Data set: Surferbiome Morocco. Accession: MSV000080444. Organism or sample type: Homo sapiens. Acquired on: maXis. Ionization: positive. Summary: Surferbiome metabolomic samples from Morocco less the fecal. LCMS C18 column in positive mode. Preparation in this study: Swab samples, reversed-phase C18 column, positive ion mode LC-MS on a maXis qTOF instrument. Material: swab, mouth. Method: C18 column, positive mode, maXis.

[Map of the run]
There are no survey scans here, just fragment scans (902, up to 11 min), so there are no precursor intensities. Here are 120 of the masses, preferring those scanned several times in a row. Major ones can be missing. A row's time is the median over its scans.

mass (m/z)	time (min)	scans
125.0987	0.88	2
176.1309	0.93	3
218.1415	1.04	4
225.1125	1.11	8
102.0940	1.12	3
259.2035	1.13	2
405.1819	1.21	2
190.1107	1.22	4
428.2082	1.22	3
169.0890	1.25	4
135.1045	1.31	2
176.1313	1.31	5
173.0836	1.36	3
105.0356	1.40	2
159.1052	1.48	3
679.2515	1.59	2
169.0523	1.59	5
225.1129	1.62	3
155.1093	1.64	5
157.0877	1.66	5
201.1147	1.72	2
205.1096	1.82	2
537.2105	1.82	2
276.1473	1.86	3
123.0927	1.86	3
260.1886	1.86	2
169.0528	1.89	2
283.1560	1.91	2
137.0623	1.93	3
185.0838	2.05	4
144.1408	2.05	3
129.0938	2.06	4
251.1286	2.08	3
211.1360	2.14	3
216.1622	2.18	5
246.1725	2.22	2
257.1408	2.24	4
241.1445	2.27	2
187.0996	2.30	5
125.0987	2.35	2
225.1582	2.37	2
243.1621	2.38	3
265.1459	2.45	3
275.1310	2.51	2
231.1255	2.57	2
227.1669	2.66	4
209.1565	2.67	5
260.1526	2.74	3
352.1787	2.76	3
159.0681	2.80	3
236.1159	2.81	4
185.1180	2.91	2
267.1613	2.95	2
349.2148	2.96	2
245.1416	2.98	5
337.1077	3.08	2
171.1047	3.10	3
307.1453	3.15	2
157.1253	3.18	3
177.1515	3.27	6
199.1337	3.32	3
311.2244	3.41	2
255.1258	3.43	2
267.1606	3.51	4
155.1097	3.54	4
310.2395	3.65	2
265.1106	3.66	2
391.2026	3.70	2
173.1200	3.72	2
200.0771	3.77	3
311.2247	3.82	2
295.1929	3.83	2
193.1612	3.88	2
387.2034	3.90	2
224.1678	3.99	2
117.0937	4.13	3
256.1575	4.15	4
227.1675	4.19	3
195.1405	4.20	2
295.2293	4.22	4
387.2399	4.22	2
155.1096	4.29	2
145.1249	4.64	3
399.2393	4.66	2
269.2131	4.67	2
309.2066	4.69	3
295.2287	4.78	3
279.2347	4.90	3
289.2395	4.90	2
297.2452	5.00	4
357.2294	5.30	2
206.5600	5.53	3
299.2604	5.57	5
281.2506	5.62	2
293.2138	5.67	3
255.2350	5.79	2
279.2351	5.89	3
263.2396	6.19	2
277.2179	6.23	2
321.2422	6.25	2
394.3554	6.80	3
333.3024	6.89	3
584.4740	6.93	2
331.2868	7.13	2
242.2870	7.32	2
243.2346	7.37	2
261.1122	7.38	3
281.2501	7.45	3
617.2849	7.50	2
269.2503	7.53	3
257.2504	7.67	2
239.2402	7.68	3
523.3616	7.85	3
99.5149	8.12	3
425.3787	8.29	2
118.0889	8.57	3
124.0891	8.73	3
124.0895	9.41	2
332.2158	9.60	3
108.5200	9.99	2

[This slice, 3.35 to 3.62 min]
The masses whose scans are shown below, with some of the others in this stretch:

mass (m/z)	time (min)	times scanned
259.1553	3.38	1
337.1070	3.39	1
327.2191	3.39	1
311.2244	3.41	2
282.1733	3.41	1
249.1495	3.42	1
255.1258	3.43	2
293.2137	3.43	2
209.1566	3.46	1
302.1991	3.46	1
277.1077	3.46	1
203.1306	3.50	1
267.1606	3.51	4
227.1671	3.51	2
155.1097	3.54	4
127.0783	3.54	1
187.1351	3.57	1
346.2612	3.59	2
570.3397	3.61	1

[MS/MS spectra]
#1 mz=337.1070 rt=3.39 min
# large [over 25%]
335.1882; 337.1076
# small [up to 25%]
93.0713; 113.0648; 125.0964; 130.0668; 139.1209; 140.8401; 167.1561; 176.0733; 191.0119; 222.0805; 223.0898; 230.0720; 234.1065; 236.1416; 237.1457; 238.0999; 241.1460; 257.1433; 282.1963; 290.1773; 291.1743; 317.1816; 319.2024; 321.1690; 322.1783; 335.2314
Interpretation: Ion formula probably C18H18NaO5+. This scan alone may not settle the call.

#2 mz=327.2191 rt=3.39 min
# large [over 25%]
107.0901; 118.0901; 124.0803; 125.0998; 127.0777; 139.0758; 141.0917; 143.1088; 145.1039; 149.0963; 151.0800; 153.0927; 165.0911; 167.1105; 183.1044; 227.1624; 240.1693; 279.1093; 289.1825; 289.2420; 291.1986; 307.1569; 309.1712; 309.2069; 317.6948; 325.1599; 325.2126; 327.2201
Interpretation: Ion formula probably C18H31O5+. Much of the strong signal is not assigned to this ion.

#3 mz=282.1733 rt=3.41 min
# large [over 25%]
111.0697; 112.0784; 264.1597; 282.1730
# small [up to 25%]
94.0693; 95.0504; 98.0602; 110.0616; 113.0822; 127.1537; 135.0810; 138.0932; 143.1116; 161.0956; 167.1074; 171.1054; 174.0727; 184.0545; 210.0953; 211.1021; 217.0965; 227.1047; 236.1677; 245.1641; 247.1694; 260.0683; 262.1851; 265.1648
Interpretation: Ion formula probably C15H24NO4+.

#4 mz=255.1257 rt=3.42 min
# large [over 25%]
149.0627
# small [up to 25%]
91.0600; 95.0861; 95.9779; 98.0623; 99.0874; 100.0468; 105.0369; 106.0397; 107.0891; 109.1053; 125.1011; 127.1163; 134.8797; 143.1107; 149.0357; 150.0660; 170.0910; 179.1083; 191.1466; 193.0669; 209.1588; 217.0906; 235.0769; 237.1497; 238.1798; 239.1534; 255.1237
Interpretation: Likely formula C13H18O5 ([M+H]+, ion C13H19O5+). This scan alone may not settle the call.
Ranked candidates for C13H18O5 [M+H]+: 2-[2-(2-hydroxyethoxy)ethoxy]ethyl benzoate, O=C(OCCOCCOCCO)c1ccccc1 0.14; other 0.86
Fragment ions: m/z 255.1237 precursor; m/z 149.0627 C9H9O2+

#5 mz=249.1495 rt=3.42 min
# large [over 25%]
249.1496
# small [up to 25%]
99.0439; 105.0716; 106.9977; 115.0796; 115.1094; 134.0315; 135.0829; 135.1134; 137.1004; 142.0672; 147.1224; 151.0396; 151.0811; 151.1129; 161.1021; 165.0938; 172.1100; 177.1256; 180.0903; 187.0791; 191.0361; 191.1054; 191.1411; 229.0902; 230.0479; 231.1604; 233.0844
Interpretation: Ion formula probably C15H21O3+. This scan alone may not settle the call.

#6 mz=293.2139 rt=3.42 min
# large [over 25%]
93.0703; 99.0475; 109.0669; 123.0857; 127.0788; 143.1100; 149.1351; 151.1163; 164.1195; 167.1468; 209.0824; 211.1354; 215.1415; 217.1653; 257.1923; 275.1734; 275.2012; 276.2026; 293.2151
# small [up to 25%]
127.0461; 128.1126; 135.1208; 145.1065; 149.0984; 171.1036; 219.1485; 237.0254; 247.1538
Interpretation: Ion formula probably C18H29O3+. Much of the strong signal is not assigned to this ion.

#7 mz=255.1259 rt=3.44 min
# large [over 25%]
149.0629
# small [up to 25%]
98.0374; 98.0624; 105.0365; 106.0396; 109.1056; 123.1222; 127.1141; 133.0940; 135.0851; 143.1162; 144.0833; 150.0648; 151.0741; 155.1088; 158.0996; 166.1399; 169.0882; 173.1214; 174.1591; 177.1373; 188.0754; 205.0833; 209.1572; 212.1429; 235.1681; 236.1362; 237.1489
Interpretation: Ion formula probably C13H19O5+. This scan alone may not settle the call. Much of the strong signal is not assigned to this ion.

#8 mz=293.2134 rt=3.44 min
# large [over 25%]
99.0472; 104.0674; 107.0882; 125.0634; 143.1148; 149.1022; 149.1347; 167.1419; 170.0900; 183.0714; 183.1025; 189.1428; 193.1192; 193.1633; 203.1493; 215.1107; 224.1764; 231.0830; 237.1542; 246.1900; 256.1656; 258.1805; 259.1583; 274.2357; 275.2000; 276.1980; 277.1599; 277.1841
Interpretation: Ion formula probably C18H29O3+. Much of the strong signal is not assigned to this ion.

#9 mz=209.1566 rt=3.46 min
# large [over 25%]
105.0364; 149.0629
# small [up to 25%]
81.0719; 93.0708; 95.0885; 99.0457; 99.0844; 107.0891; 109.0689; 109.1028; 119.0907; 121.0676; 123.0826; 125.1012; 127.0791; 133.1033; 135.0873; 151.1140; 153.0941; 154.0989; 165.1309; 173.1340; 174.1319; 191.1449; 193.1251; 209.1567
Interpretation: Ion formula C13H21O2+; adduct and structure open. This scan alone may not settle the call. Much of the strong signal is not assigned to this ion.

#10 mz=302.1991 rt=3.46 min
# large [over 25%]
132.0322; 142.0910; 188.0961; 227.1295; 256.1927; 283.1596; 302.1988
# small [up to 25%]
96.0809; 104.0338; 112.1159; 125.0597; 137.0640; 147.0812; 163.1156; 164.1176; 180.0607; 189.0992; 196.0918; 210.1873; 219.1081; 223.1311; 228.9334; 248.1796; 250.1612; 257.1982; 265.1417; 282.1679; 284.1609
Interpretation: Precursor loses CH2O2 to 256.1927.

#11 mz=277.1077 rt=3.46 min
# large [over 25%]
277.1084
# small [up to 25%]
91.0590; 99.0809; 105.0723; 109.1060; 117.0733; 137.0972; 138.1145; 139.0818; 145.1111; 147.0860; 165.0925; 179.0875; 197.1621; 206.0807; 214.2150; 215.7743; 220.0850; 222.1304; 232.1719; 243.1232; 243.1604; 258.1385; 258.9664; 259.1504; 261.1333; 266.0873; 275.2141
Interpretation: Appears at about the same time as scan 4, and together they fit one molecule, C13H18O5, as [M+H]+ there and [M+Na]+ here. The ion is then C13H18NaO5+.

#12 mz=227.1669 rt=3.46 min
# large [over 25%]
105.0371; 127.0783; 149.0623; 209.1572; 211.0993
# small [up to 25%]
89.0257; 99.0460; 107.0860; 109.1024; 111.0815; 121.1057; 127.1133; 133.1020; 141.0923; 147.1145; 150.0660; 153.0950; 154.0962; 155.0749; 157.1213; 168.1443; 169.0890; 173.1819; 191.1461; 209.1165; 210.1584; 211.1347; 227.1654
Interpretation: Ion formula probably C13H23O3+. This scan alone may not settle the call. Much of the strong signal is not assigned to this ion.

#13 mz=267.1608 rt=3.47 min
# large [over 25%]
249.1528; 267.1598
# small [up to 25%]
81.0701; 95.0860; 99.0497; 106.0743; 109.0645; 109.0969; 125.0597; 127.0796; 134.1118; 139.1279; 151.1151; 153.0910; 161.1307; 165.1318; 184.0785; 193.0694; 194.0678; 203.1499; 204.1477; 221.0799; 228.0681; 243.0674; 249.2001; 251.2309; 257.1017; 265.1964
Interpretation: Ion formula probably C15H23O4+. Much of the strong signal is not assigned to this ion.

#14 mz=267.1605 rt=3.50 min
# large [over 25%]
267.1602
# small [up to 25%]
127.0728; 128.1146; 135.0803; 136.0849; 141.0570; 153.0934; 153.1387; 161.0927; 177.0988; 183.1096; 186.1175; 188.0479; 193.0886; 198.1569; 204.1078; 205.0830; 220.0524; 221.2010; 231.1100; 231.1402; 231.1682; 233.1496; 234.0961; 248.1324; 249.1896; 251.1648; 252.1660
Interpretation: Ion formula probably C15H23O4+. Much of the strong signal is not assigned to this ion.

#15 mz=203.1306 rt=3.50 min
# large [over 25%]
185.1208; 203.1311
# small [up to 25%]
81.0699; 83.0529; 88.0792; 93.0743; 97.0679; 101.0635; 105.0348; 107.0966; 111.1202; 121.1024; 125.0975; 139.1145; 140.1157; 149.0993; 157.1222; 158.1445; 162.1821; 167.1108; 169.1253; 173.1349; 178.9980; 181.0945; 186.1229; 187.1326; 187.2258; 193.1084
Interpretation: Ion formula C10H19O4+; adduct and structure open. This scan alone may not settle the call.
Fragment ions: m/z 203.1311 precursor; m/z 185.1208 C10H17O3+ (H2O lost); m/z 157.1222 C9H17O2+ (CH2O2 lost); m/z 139.1145 C9H15O+ (CH2O2 + H2O lost); m/z 125.0975 C8H13O+ (C2H6O3 lost); m/z 121.1024 C9H13+; m/z 105.0348 C7H5O+; m/z 81.0699 C6H9+

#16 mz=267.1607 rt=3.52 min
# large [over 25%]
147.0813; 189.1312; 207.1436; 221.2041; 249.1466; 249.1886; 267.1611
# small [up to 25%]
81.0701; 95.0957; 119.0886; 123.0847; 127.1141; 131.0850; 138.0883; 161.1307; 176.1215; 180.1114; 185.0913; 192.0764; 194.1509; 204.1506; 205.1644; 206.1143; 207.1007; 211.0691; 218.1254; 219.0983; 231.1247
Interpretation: Ion formula probably C15H23O4+. Much of the strong signal is not assigned to this ion.

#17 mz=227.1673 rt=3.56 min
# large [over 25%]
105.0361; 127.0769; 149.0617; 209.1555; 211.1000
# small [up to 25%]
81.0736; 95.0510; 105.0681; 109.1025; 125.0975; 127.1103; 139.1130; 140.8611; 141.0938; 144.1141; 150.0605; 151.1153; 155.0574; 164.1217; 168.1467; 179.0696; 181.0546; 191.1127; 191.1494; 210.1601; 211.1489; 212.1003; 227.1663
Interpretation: Ion formula probably C13H23O3+. This scan alone may not settle the call. Much of the strong signal is not assigned to this ion.

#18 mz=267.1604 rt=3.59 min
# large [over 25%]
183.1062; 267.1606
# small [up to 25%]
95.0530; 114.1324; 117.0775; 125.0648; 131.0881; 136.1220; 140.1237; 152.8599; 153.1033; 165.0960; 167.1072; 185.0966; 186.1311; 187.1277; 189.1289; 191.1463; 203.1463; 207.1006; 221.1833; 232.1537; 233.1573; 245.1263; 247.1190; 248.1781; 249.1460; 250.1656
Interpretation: Ion formula probably C15H23O4+. Much of the strong signal is not assigned to this ion.

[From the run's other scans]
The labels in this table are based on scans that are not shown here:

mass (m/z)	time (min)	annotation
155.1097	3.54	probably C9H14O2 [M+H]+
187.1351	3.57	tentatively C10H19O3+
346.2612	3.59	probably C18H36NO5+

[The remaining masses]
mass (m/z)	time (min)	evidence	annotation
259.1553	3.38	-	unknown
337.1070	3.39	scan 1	tentatively C18H18NaO5+
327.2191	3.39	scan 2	tentatively C18H31O5+ (the spectrum may be mixed)
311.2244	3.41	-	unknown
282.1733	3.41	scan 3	tentatively C15H24NO4+
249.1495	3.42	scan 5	tentatively C15H21O3+
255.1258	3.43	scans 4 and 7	probably C13H18O5 [M+H]+
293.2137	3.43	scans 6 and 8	tentatively C18H29O3+ (the spectrum may be mixed)
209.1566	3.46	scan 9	probably C13H21O2+ (the spectrum may be mixed)
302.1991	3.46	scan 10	unknown
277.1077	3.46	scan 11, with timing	probably [M+Na]+ of the molecule that gives 255.1258 (C13H18O5)
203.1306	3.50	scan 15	probably C10H19O4+
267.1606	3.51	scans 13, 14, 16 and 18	tentatively C15H23O4+ (the spectrum may be mixed)
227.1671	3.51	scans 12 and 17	tentatively C13H23O3+ (the spectrum may be mixed)
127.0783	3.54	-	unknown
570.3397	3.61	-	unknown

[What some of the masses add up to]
- At 3.43 min, 2 masses probably come from one molecule, C13H18O5: 255.1258 [M+H]+ and 277.1077 [M+Na]+.